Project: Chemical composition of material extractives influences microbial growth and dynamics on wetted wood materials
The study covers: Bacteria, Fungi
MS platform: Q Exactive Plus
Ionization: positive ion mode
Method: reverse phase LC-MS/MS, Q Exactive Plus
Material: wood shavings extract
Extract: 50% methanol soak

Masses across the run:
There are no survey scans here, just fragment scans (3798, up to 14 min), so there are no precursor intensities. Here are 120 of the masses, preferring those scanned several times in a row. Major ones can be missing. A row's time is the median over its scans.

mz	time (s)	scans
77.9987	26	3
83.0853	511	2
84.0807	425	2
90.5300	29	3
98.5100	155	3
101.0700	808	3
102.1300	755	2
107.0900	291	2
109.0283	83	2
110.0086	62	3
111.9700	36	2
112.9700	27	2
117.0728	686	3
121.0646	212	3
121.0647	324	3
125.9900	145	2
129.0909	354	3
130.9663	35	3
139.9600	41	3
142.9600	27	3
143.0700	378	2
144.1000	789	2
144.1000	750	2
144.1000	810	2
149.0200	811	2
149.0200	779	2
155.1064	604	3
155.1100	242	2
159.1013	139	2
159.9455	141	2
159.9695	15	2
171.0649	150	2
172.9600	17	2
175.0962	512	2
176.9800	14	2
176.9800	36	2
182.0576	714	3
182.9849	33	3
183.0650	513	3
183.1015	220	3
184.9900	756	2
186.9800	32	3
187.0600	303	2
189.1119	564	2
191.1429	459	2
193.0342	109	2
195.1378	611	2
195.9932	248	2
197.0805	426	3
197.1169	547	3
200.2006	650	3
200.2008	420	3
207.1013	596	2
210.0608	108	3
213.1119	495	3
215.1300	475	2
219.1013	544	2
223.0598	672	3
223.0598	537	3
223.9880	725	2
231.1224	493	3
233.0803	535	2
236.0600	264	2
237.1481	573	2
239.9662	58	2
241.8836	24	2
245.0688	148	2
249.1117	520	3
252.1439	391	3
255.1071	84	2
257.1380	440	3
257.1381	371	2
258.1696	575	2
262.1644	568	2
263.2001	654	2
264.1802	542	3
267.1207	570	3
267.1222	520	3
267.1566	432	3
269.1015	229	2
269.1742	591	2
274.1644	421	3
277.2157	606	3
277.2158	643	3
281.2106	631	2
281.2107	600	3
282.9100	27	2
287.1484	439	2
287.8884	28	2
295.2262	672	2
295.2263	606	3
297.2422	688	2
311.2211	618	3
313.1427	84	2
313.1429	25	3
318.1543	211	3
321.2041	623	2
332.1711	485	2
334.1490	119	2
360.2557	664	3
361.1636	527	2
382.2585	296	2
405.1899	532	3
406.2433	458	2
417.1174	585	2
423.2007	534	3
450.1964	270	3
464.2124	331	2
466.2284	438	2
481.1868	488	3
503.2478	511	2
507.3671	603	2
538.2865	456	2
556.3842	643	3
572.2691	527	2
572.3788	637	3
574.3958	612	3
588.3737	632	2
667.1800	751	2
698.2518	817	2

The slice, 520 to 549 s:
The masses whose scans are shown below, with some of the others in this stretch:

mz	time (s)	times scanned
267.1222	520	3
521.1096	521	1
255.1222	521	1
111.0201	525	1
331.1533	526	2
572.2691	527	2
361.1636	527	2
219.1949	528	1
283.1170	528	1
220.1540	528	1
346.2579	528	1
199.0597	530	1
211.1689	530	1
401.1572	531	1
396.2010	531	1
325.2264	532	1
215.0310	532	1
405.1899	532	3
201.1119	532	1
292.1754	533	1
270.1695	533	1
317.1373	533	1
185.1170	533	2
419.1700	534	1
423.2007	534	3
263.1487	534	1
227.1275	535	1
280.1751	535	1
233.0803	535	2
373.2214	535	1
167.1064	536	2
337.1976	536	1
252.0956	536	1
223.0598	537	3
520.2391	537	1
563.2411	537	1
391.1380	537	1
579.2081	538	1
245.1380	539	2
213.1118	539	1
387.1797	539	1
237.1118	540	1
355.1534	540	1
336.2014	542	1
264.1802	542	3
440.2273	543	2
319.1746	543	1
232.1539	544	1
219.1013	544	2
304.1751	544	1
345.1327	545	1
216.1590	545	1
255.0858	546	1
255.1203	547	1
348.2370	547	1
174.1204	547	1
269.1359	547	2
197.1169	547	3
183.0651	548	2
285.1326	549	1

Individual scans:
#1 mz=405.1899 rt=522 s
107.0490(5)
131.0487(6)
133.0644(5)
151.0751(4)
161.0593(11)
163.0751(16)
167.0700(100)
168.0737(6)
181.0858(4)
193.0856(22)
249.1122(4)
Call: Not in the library, but it fragments like Hexahydrocurcumin (COc1cc(CCC(=O)CC(O)CCc2ccc(O)c(OC)c2)ccc1O) offset by +30.0106 = +CH2O. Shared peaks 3, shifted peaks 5. Likely C22H28O7, observed as [M+H]+. The formula is firmer than the structure.
Peaks:
  131.0487 C9H7O+
  161.0593 C10H9O2+
  163.0751 C10H11O2+
  167.0700 C9H11O3+
  193.0856 C11H13O3+

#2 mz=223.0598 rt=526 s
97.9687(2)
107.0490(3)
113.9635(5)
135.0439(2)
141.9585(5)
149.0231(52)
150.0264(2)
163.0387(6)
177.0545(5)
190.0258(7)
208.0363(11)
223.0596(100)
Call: The ion is C11H11O5+.
Peaks:
  107.0490 C7H7O+ (loss of C4H4O4)
  149.0231 C8H5O3+ (loss of C3H6O2)
  163.0387 C9H7O3+ (loss of C2H4O2)
  177.0545 C10H9O3+ (loss of CH2O2)
  190.0258 C10H6O4+•
  208.0363 C10H8O5+•
  223.0596 C11H11O5+ (precursor)

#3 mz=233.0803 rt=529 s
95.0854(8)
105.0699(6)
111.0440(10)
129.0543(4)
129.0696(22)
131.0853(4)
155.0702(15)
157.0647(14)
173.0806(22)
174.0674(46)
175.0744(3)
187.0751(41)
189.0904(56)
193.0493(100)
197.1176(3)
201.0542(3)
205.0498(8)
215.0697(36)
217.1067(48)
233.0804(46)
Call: The ion is C13H13O4+.
Peaks:
  105.0699 C8H9+ (loss of C5H4O4)
  111.0440 C6H7O2+ (loss of C7H6O2)
  129.0696 C10H9+ (loss of C3H4O4)
  157.0647 C11H9O+ (loss of C2H4O3)
  174.0674 C11H10O2+•
  187.0751 C12H11O2+ (loss of CH2O2)
  189.0904 C12H13O2+ (loss of CO2)
  193.0493 C10H9O4+ (loss of C3H4)
  205.0498 C11H9O4+ (loss of C2H4)
  215.0697 C13H11O3+ (loss of H2O)
  233.0804 C13H13O4+ (precursor)

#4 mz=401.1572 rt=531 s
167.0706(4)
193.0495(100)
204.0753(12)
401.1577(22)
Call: Tentatively 4,7,9,9'-Tetrahydroxy-3,3'-dimethoxy-8-O-4'-neolignan, COc1cc(C(O)C(CO)Oc2ccc(CCCO)cc2OC)ccc1O (C20H26O7, [M+Na]+). Another ion of the same compound would help confirm this.
Peaks:
  167.0706 C9H11O3+
  193.0495 C10H9O4+
  204.0753 C10H13NaO3+•
  401.1577 C20H26NaO7+ (precursor)

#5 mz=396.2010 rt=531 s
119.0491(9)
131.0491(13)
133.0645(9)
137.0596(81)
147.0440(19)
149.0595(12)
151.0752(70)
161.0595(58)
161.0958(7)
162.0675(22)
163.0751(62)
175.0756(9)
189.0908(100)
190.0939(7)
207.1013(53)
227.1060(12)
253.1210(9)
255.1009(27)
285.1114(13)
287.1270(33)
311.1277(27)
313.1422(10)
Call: Elutes with scan 4, and together they fit one molecule, C20H26O7, as [M+Na]+ there and [M+NH4]+ here. [M+NH4]+ of C20H26O7, probably 4,7,9,9'-Tetrahydroxy-3,3'-dimethoxy-8-O-4'-neolignan, COc1cc(C(O)C(CO)Oc2ccc(CCCO)cc2OC)ccc1O.
Peaks:
  119.0491 C8H7O+
  131.0491 C9H7O+
  133.0645 C9H9O+
  137.0596 C8H9O2+
  147.0440 C9H7O2+
  149.0595 C9H9O2+
  151.0752 C9H11O2+
  161.0595 C10H9O2+
  161.0958 C11H13O+
  162.0675 C10H10O2+•
  163.0751 C10H11O2+
  175.0756 C11H11O2+
  189.0908 C12H13O2+
  207.1013 C12H15O3+ (loss of C8H15NO4)
  253.1210 C17H17O2+
  285.1114 C17H17O4+
  287.1270 C17H19O4+
  311.1277 C19H19O4+
  313.1422 C19H21O4+
Possible structures for C20H26O7 [M+NH4]+ (probability):
  4,7,9,9'-Tetrahydroxy-3,3'-dimethoxy-8-O-4'-neolignan, COc1cc(C(O)C(CO)Oc2ccc(CCCO)cc2OC)ccc1O 72%
  not listed 28%

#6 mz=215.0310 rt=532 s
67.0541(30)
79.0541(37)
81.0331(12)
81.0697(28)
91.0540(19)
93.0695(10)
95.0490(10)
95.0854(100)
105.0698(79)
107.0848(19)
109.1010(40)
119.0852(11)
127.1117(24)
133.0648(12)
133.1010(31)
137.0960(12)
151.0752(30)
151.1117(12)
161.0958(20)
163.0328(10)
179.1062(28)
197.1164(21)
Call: By mass alone: 95.0490 C6H7O+, 91.0540 C7H7+, 79.0541 C6H7+. Often a marker: 91.0540 (benzyl or tropylium); isomers are possible. No formula scored well. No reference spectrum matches.

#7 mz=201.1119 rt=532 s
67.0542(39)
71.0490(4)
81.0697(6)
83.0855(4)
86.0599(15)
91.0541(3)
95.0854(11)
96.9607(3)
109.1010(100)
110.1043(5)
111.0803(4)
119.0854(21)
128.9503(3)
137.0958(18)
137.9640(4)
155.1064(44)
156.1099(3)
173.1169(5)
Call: The ion is C10H17O4+. Possibly formed in the source.
Peaks:
  67.0542 C5H7+ (loss of C5H10O4)
  71.0490 C4H7O+ (loss of C6H10O3)
  81.0697 C6H9+ (loss of C4H8O4)
  95.0854 C7H11+ (loss of C3H6O4)
  109.1010 C8H13+ (loss of C2H4O4)
  111.0803 C7H11O+ (loss of C3H6O3)
  119.0854 C9H11+
  137.0958 C9H13O+ (loss of CH2O2 + H2O)
  155.1064 C9H15O2+ (loss of CH2O2)
  173.1169 C9H17O3+ (loss of CO)

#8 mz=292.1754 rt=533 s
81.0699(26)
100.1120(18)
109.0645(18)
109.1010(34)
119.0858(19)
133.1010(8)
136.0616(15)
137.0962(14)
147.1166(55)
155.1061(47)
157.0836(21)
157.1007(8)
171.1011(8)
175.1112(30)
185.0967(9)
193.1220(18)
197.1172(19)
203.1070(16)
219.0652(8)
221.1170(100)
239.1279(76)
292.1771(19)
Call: Tentative composition C13H26NO6+.
Peaks:
  81.0699 C6H9+
  100.1120 C6H14N+ (loss of C7H12O6)
  109.0645 C7H9O+
  109.1010 C8H13+ (loss of C5H13NO6)
  119.0858 C9H11+
  133.1010 C10H13+
  137.0962 C9H13O+
  147.1166 C11H15+
  155.1061 C9H15O2+ (loss of C4H11NO4)
  157.1007 C12H13+
  171.1011 C9H15O3+ (loss of C4H11NO3)
  175.1112 C12H15O+
  193.1220 C12H17O2+
  197.1172 C11H17O3+
  203.1070 C13H15O2+
  221.1170 C13H17O3+
  239.1279 C13H19O4+ (loss of 2 H2O + NH3)
  292.1771 C13H26NO6+ (precursor)

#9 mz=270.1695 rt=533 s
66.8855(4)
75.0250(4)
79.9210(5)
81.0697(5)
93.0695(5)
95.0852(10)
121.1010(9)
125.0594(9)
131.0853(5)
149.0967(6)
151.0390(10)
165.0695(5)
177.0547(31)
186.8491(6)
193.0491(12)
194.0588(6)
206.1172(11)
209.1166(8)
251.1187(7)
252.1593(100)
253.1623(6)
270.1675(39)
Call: Tentative composition C14H24NO4+.
Peaks:
  81.0697 C6H9+ (loss of C8H15NO4)
  93.0695 C7H9+ (loss of C7H15NO4)
  95.0852 C7H11+ (loss of C7H13NO4)
  121.1010 C9H13+ (loss of C5H11NO4)
  125.0594 C7H9O2+ (loss of C7H15NO2)
  131.0853 C10H11+
  149.0967 C10H13O+ (loss of C4H11NO3)
  206.1172 C12H16NO2+
  209.1166 C12H17O3+ (loss of C2H7NO)
  252.1593 C14H22NO3+ (loss of H2O)
  270.1675 C14H24NO4+ (precursor)

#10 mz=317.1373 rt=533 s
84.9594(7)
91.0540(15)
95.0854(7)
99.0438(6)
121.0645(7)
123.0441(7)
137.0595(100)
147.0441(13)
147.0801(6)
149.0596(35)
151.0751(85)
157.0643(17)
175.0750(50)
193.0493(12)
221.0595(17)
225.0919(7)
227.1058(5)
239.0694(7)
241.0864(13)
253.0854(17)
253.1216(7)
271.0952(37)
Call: Likely formula C18H20O5 ([M+H]+, ion C18H21O5+).
Peaks:
  91.0540 C7H7+
  95.0854 C7H11+
  99.0438 C5H7O2+
  121.0645 C8H9O+ (loss of C10H12O4)
  123.0441 C7H7O2+ (loss of C11H14O3)
  137.0595 C8H9O2+ (loss of C10H12O3)
  147.0441 C9H7O2+ (loss of C9H14O3)
  147.0801 C10H11O+ (loss of C8H10O4)
  149.0596 C9H9O2+ (loss of C9H12O3)
  151.0751 C9H11O2+ (loss of C9H10O3)
  157.0643 C11H9O+ (loss of C7H12O4)
  175.0750 C11H11O2+ (loss of C7H10O3)
  193.0493 C10H9O4+ (loss of C8H12O)
  221.0595 C15H9O2+
  227.1058 C15H15O2+ (loss of C3H6O3)
  239.0694 C15H11O3+
  241.0864 C15H13O3+ (loss of C3H8O2)
  253.0854 C16H13O3+
  253.1216 C17H17O2+ (loss of CH2O2 + H2O)
  271.0952 C16H15O4+ (loss of C2H6O)

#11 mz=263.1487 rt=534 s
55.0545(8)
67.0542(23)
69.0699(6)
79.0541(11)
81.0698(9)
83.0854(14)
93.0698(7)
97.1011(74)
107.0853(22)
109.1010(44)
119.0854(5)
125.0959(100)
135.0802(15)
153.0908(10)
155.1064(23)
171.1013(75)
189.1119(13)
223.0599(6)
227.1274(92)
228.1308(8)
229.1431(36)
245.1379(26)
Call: Tentative: MG 9:1;O2 (C12H22O6, [M+H]+).
Peaks:
  55.0545 C4H7+
  67.0542 C5H7+ (loss of C7H16O6)
  69.0699 C5H9+ (loss of C7H14O6)
  79.0541 C6H7+
  81.0698 C6H9+ (loss of C6H14O6)
  83.0854 C6H11+ (loss of C6H12O6)
  93.0698 C7H9+
  97.1011 C7H13+ (loss of C5H10O6)
  107.0853 C8H11+
  109.1010 C8H13+ (loss of C4H10O6)
  125.0959 C8H13O+ (loss of C4H10O5)
  135.0802 C9H11O+
  153.0908 C9H13O2+
  171.1013 C9H15O3+ (loss of C3H8O3)
  189.1119 C9H17O4+ (loss of C3H6O2)
  227.1274 C12H19O4+ (loss of 2 H2O)
  245.1379 C12H21O5+ (loss of H2O)

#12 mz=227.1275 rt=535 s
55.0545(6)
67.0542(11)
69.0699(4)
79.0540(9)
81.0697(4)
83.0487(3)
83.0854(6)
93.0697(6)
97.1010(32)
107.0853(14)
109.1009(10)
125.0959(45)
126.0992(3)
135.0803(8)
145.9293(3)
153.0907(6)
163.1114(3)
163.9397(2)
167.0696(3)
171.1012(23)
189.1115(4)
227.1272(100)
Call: Elutes with scan 11, and together they fit one molecule, C12H22O6, as [M+H]+ there and [M+H-2H2O]+ here. That would make the ion C12H19O4+.
Peaks:
  55.0545 C4H7+ (loss of C8H12O4)
  67.0542 C5H7+ (loss of C7H12O4)
  69.0699 C5H9+ (loss of C7H10O4)
  79.0540 C6H7+ (loss of C6H12O4)
  81.0697 C6H9+ (loss of C6H10O4)
  83.0487 C5H7O+ (loss of C7H12O3)
  83.0854 C6H11+ (loss of C6H8O4)
  93.0697 C7H9+ (loss of C5H10O4)
  97.1010 C7H13+ (loss of C5H6O4)
  107.0853 C8H11+ (loss of C4H8O4)
  109.1009 C8H13+ (loss of C4H6O4)
  125.0959 C8H13O+ (loss of C4H6O3)
  135.0803 C9H11O+ (loss of C3H8O3)
  153.0907 C9H13O2+ (loss of C3H6O2)
  163.1114 C11H15O+ (loss of CH2O2 + H2O)
  167.0696 C9H11O3+ (loss of C3H8O)
  171.1012 C9H15O3+ (loss of C3H4O)
  189.1115 C9H17O4+ (loss of C3H2)
  227.1272 C12H19O4+ (precursor)

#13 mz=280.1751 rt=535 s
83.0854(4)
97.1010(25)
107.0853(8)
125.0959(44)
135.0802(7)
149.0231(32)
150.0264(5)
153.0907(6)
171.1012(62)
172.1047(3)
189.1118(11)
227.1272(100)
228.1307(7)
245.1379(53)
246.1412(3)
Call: Comes out with scan 11, and together they fit one molecule, C12H22O6, as [M+H]+ there and [M+NH4]+ here. The ion is then C12H26NO6+.
Peaks:
  83.0854 C6H11+ (loss of C6H15NO6)
  97.1010 C7H13+ (loss of C5H13NO6)
  107.0853 C8H11+
  125.0959 C8H13O+
  135.0802 C9H11O+
  153.0907 C9H13O2+
  171.1012 C9H15O3+
  189.1118 C9H17O4+ (loss of C3H9NO2)
  227.1272 C12H19O4+ (loss of 2 H2O + NH3)
  245.1379 C12H21O5+ (loss of H2O + NH3)

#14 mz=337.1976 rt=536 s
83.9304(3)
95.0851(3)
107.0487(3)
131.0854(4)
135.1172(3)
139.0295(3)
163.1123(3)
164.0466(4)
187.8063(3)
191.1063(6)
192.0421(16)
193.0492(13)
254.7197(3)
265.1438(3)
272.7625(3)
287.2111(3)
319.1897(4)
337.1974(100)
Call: By mass alone: 135.1172 C10H15+, 131.0854 C10H11+, 95.0851 C7H11+. No formula scored well. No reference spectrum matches.

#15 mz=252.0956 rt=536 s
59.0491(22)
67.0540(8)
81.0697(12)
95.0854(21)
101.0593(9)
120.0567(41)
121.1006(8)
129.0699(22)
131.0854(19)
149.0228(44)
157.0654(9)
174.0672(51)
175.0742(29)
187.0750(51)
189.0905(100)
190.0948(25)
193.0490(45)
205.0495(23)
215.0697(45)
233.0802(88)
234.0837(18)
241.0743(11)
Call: By mass alone: 67.0540 C5H7+, 59.0491 C3H7O+. No formula scored well. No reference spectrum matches.

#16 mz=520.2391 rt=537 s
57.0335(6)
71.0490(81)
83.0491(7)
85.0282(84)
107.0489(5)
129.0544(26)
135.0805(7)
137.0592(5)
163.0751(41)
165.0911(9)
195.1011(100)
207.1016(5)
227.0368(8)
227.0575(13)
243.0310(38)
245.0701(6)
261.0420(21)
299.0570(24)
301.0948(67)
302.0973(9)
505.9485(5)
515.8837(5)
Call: The ion is C23H38NO12+.
Peaks:
  57.0335 C3H5O+
  71.0490 C4H7O+
  83.0491 C5H7O+
  85.0282 C4H5O2+
  107.0489 C7H7O+
  129.0544 C6H9O3+
  135.0805 C9H11O+
  137.0592 C8H9O2+
  163.0751 C10H11O2+
  165.0911 C10H13O2+
  195.1011 C11H15O3+
  207.1016 C12H15O3+
  227.0575 C13H9NO3+•

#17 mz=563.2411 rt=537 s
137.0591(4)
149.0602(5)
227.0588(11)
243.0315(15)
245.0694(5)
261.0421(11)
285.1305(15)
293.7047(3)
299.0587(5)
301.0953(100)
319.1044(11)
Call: Formula candidates: C28H39N2O8S+, score 0.20. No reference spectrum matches.

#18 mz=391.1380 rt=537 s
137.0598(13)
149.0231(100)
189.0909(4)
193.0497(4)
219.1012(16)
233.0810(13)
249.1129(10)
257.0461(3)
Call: Likely formula C20H22O8 ([M+H]+, ion C20H23O8+).
Peaks:
  137.0598 C8H9O2+
  149.0231 C8H5O3+
  189.0909 C12H13O2+
  219.1012 C13H15O3+ (loss of C7H8O5)
  233.0810 C13H13O4+ (loss of C7H10O4)
  249.1129 C14H17O4+ (loss of C6H6O4)

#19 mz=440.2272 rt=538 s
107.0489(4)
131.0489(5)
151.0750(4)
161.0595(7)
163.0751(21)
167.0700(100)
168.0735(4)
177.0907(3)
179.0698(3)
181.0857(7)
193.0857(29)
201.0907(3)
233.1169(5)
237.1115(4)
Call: Tentatively 5,5'-Dimethoxysecoisolariciresinol, COc1cc(CC(CO)C(CO)Cc2cc(OC)c(O)c(OC)c2)cc(OC)c1O (C22H30O8, [M+NH4]+).
Peaks:
  131.0489 C9H7O+
  151.0750 C9H11O2+
  161.0595 C10H9O2+
  163.0751 C10H11O2+
  167.0700 C9H11O3+
  181.0857 C10H13O3+
  193.0857 C11H13O3+
  233.1169 C14H17O3+
Possible structures for C22H30O8 [M+NH4]+ (probability):
  5,5'-Dimethoxysecoisolariciresinol, COc1cc(CC(CO)C(CO)Cc2cc(OC)c(O)c(OC)c2)cc(OC)c1O 54%
  not listed 46%

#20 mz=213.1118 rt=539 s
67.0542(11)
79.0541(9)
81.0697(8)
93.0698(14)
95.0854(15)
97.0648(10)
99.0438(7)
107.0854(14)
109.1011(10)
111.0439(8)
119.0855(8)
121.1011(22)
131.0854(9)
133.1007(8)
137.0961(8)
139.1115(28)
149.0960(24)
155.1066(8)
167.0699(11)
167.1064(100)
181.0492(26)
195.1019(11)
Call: Likely formula C11H16O4 ([M+H]+, ion C11H17O4+).
Peaks:
  67.0542 C5H7+ (loss of C6H10O4)
  79.0541 C6H7+ (loss of C5H10O4)
  81.0697 C6H9+ (loss of C5H8O4)
  93.0698 C7H9+ (loss of C4H8O4)
  95.0854 C7H11+ (loss of C4H6O4)
  97.0648 C6H9O+ (loss of C5H8O3)
  99.0438 C5H7O2+ (loss of C6H10O2)
  107.0854 C8H11+ (loss of C3H6O4)
  109.1011 C8H13+ (loss of C3H4O4)
  111.0439 C6H7O2+ (loss of C5H10O2)
  119.0855 C9H11+ (loss of C2H6O4)
  121.1011 C9H13+ (loss of C2H4O4)
  131.0854 C10H11+
  133.1007 C10H13+ (loss of CH4O4)
  137.0961 C9H13O+ (loss of C2H4O3)
  139.1115 C9H15O+ (loss of C2H2O3)
  149.0960 C10H13O+ (loss of CH2O2 + H2O)
  155.1066 C9H15O2+ (loss of C2H2O2)
  167.0699 C9H11O3+ (loss of C2H6O)
  167.1064 C10H15O2+ (loss of CH2O2)
  195.1019 C11H15O3+ (loss of H2O)
Possible structures for C11H16O4 [M+H]+ (probability):
  3,4-Methyleneazelaic acid, C=C(CCCCC(=O)O)C(=C)CC(=O)O 10%
  not listed 90%

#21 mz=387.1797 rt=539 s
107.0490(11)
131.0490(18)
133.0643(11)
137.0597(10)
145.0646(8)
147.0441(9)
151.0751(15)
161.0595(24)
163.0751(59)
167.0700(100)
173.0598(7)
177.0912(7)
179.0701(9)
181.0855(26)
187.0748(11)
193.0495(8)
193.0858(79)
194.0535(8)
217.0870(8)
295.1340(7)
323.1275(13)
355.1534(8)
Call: Comes out with scan 19, and together they fit one molecule, C22H30O8, as [M+NH4]+ there and [M+H-2H2O]+ here. That would make the ion C22H27O6+.
Peaks:
  107.0490 C7H7O+
  131.0490 C9H7O+
  133.0643 C9H9O+
  137.0597 C8H9O2+
  145.0646 C10H9O+
  147.0441 C9H7O2+
  151.0751 C9H11O2+
  161.0595 C10H9O2+
  163.0751 C10H11O2+
  167.0700 C9H11O3+
  173.0598 C11H9O2+
  177.0912 C11H13O2+
  179.0701 C10H11O3+
  181.0855 C10H13O3+
  187.0748 C12H11O2+
  193.0495 C10H9O4+ (loss of C12H18O2)
  193.0858 C11H13O3+ (loss of C11H14O3)
  323.1275 C20H19O4+
  355.1534 C21H23O5+ (loss of CH4O)
Possible structures for C22H28O7 [M+H-H2O]+ (probability):
  COCC=Cc1ccc(OC(CO)Cc2cc(OC)c(O)c(OC)c2)c(OC)c1 (in silico) 12%
  COCC=Cc1ccc(OC(COC)C(O)c2ccc(O)c(OC)c2)c(OC)c1 8%
  not listed 80%

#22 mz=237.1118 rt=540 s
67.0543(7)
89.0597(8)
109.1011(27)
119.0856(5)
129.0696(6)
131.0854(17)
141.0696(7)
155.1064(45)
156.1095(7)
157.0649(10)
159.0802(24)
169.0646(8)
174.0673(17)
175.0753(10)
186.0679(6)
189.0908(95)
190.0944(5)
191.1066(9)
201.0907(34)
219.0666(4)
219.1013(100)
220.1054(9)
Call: Likely formula C13H16O4 ([M+H]+, ion C13H17O4+).
Peaks:
  67.0543 C5H7+ (loss of C8H10O4)
  89.0597 C4H9O2+ (loss of C9H8O2)
  109.1011 C8H13+ (loss of C5H4O4)
  119.0856 C9H11+ (loss of C4H6O4)
  129.0696 C10H9+ (loss of C3H8O4)
  131.0854 C10H11+ (loss of C3H6O4)
  141.0696 C11H9+
  155.1064 C9H15O2+ (loss of C4H2O2)
  157.0649 C11H9O+
  159.0802 C11H11O+ (loss of C2H6O3)
  169.0646 C12H9O+
  174.0673 C11H10O2+•
  175.0753 C11H11O2+ (loss of C2H6O2)
  189.0908 C12H13O2+ (loss of CH4O2)
  191.1066 C12H15O2+ (loss of CH2O2)
  201.0907 C13H13O2+ (loss of 2 H2O)
  219.1013 C13H15O3+ (loss of H2O)
Possible structures for C13H16O4 [M+H]+ (probability):
  COc1cc(C2OCC3COCC32)ccc1O 34%
  COc1cc(C23COCC2COC3)ccc1O 14%
  not listed 52%

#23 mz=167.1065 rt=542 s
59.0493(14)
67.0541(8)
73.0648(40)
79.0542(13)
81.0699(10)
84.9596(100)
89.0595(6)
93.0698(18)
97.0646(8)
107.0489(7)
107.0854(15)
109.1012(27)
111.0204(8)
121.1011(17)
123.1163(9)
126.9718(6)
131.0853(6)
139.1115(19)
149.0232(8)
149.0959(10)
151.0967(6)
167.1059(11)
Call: Likely formula C10H14O2 ([M+H]+, ion C10H15O2+).
Peaks:
  59.0493 C3H7O+ (loss of C7H8O)
  67.0541 C5H7+ (loss of C5H8O2)
  73.0648 C4H9O+ (loss of C6H6O)
  79.0542 C6H7+ (loss of C4H8O2)
  81.0699 C6H9+ (loss of C4H6O2)
  93.0698 C7H9+ (loss of C3H6O2)
  97.0646 C6H9O+ (loss of C4H6O)
  107.0489 C7H7O+ (loss of C3H8O)
  107.0854 C8H11+ (loss of C2H4O2)
  109.1012 C8H13+ (loss of C2H2O2)
  121.1011 C9H13+ (loss of CH2O2)
  123.1163 C9H15+ (loss of CO2)
  131.0853 C10H11+ (loss of 2 H2O)
  139.1115 C9H15O+ (loss of CO)
  149.0959 C10H13O+ (loss of H2O)
  167.1059 C10H15O2+ (precursor)
Possible structures for C10H14O2 [M+H]+ (probability):
  Nepetalactone, CC1=COC(=O)C2C(C)CCC12 6%
  Camphorquinone, CC12CCC(C(=O)C1=O)C2(C)C 6%
  Wine lactone, CC1=CC2OC(=O)C(C)C2CC1 5%
  C=C(C)C1CC(=O)C2(C)OC2C1 4%
  not listed 79%

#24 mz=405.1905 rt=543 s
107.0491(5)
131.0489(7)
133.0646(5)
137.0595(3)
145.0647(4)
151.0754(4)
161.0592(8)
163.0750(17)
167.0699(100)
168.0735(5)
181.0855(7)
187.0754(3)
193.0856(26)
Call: The ion is C22H29O7+.
Peaks:
  107.0491 C7H7O+
  131.0489 C9H7O+
  133.0646 C9H9O+
  161.0592 C10H9O2+
  163.0750 C10H11O2+
  167.0699 C9H11O3+
  181.0855 C10H13O3+
  193.0856 C11H13O3+

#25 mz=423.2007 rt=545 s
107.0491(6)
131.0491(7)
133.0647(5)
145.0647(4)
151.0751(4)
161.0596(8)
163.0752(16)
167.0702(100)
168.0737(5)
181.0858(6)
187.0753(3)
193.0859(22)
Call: Tentatively 5,5'-Dimethoxysecoisolariciresinol, COc1cc(CC(CO)C(CO)Cc2cc(OC)c(O)c(OC)c2)cc(OC)c1O (C22H30O8, [M+H]+). Likely class: Dibenzylbutane lignans.
Peaks:
  107.0491 C7H7O+
  131.0491 C9H7O+
  133.0647 C9H9O+
  151.0751 C9H11O2+
  161.0596 C10H9O2+
  163.0752 C10H11O2+
  167.0702 C9H11O3+
  181.0858 C10H13O3+
  193.0859 C11H13O3+
Possible structures for C22H30O8 [M+H]+ (probability):
  5,5'-Dimethoxysecoisolariciresinol, COc1cc(CC(CO)C(CO)Cc2cc(OC)c(O)c(OC)c2)cc(OC)c1O 56%
  COc1cc(CC(O)C(O)CC(O)CCc2cc(OC)c(O)c(OC)c2)ccc1O 4%
  not listed 40%

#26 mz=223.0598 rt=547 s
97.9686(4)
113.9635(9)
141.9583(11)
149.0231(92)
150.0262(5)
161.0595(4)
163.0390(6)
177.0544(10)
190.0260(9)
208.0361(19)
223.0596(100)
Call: The ion is C11H11O5+.
Peaks:
  149.0231 C8H5O3+ (loss of C3H6O2)
  161.0595 C10H9O2+ (loss of CH2O3)
  163.0390 C9H7O3+ (loss of C2H4O2)
  177.0544 C10H9O3+ (loss of CH2O2)
  190.0260 C10H6O4+•
  208.0361 C10H8O5+•
  223.0596 C11H11O5+ (precursor)

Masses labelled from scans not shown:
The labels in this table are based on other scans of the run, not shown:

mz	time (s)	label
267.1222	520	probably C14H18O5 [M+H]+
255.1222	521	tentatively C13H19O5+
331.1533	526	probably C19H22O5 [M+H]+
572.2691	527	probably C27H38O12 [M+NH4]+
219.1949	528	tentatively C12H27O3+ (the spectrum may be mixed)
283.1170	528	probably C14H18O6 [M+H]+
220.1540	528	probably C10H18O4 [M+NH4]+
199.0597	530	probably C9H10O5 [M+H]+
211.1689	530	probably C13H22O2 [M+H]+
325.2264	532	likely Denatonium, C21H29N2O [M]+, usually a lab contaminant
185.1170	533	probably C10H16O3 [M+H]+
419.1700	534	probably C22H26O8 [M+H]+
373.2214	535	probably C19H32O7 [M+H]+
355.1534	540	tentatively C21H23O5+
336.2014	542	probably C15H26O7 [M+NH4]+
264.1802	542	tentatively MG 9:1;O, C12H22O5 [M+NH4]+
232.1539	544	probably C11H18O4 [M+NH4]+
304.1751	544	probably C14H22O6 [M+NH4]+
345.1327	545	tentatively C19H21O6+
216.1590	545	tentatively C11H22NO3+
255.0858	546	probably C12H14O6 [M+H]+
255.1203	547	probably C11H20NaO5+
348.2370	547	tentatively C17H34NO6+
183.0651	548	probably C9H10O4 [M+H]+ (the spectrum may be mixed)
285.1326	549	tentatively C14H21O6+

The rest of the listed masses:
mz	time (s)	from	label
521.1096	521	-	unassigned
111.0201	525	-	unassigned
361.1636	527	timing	probably [M+H-H2O]+ of the molecule that gives 396.2010 (C20H26O7)
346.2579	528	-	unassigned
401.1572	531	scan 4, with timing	probably [M+Na]+ of the molecule that gives 396.2010 (C20H26O7)
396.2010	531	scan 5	likely 4,7,9,9'-Tetrahydroxy-3,3'-dimethoxy-8-O-4'-neolignan, C20H26O7 [M+NH4]+
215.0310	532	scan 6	unassigned
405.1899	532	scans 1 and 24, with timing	probably [M+H-H2O]+ of the molecule that gives 423.2007 (tentatively 5,5'-Dimethoxysecoisolariciresinol)
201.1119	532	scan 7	C10H17O4+
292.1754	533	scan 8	tentatively C13H26NO6+
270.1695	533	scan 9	tentatively C14H24NO4+
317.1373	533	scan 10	probably C18H20O5 [M+H]+
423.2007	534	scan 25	tentatively 5,5'-Dimethoxysecoisolariciresinol, C22H30O8 [M+H]+
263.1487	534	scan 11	tentatively MG 9:1;O2 or an isomer, C12H22O6 [M+H]+
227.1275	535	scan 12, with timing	probably [M+H-2H2O]+ of the molecule that gives 263.1487 (tentatively MG 9:1;O2 or an isomer)
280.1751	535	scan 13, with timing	probably [M+NH4]+ of the molecule that gives 263.1487 (tentatively MG 9:1;O2 or an isomer)
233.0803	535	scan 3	C13H13O4+
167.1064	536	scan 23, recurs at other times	probably C10H14O2 [M+H]+ (perhaps background, or a peak's tail)
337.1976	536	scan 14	unassigned
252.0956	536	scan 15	unassigned
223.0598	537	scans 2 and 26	C11H11O5+
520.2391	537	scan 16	C23H38NO12+
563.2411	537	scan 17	unassigned
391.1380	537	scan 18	probably C20H22O8 [M+H]+
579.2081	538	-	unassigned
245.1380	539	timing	probably [M+H-H2O]+ of the molecule that gives 263.1487 (tentatively MG 9:1;O2 or an isomer)
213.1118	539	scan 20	probably C11H16O4 [M+H]+
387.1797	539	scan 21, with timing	probably [M+H-2H2O]+ of the molecule that gives 440.2273 (tentatively 5,5'-Dimethoxysecoisolariciresinol)
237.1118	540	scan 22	probably C13H16O4 [M+H]+
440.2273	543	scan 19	tentatively 5,5'-Dimethoxysecoisolariciresinol, C22H30O8 [M+NH4]+
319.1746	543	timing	probably [M+H]+ of the molecule that gives 336.2014 (C15H26O7)
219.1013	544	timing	probably [M+H-H2O]+ of the molecule that gives 237.1118 (C13H16O4)
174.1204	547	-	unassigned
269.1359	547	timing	probably [M+Na]+ of the molecule that gives 264.1802 (tentatively MG 9:1;O)
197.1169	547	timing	probably [M+H-H2O]+ of the molecule that gives 232.1539 (C11H18O4)

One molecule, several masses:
- At 531 s, 3 masses probably come from one molecule, likely 4,7,9,9'-Tetrahydroxy-3,3'-dimethoxy-8-O-4'-neolignan (C20H26O7): 396.2010 [M+NH4]+, 401.1572 [M+Na]+ and 361.1636 [M+H-H2O]+.
- At 534 s, 2 masses probably come from one molecule, tentatively 5,5'-Dimethoxysecoisolariciresinol (C22H30O8): 423.2007 [M+H]+ and 405.1899 [M+H-H2O]+.
- At 534 s, 4 masses probably come from one molecule, tentatively MG 9:1;O2 or an isomer (C12H22O6): 263.1487 [M+H]+, 280.1751 [M+NH4]+, 245.1380 [M+H-H2O]+ and 227.1275 [M+H-2H2O]+.
- At 540 s, 2 masses probably come from one molecule, C13H16O4: 237.1118 [M+H]+ and 219.1013 [M+H-H2O]+.
- At 542 s, 2 masses probably come from one molecule, C15H26O7: 336.2014 [M+NH4]+ and 319.1746 [M+H]+.
- At 542 s, 2 masses probably come from one molecule, tentatively MG 9:1;O (C12H22O5): 264.1802 [M+NH4]+ and 269.1359 [M+Na]+.
- At 543 s, 2 masses probably come from one molecule, tentatively 5,5'-Dimethoxysecoisolariciresinol (C22H30O8): 440.2273 [M+NH4]+ and 387.1797 [M+H-2H2O]+.
- At 544 s, 2 masses probably come from one molecule, C11H18O4: 232.1539 [M+NH4]+ and 197.1169 [M+H-H2O]+.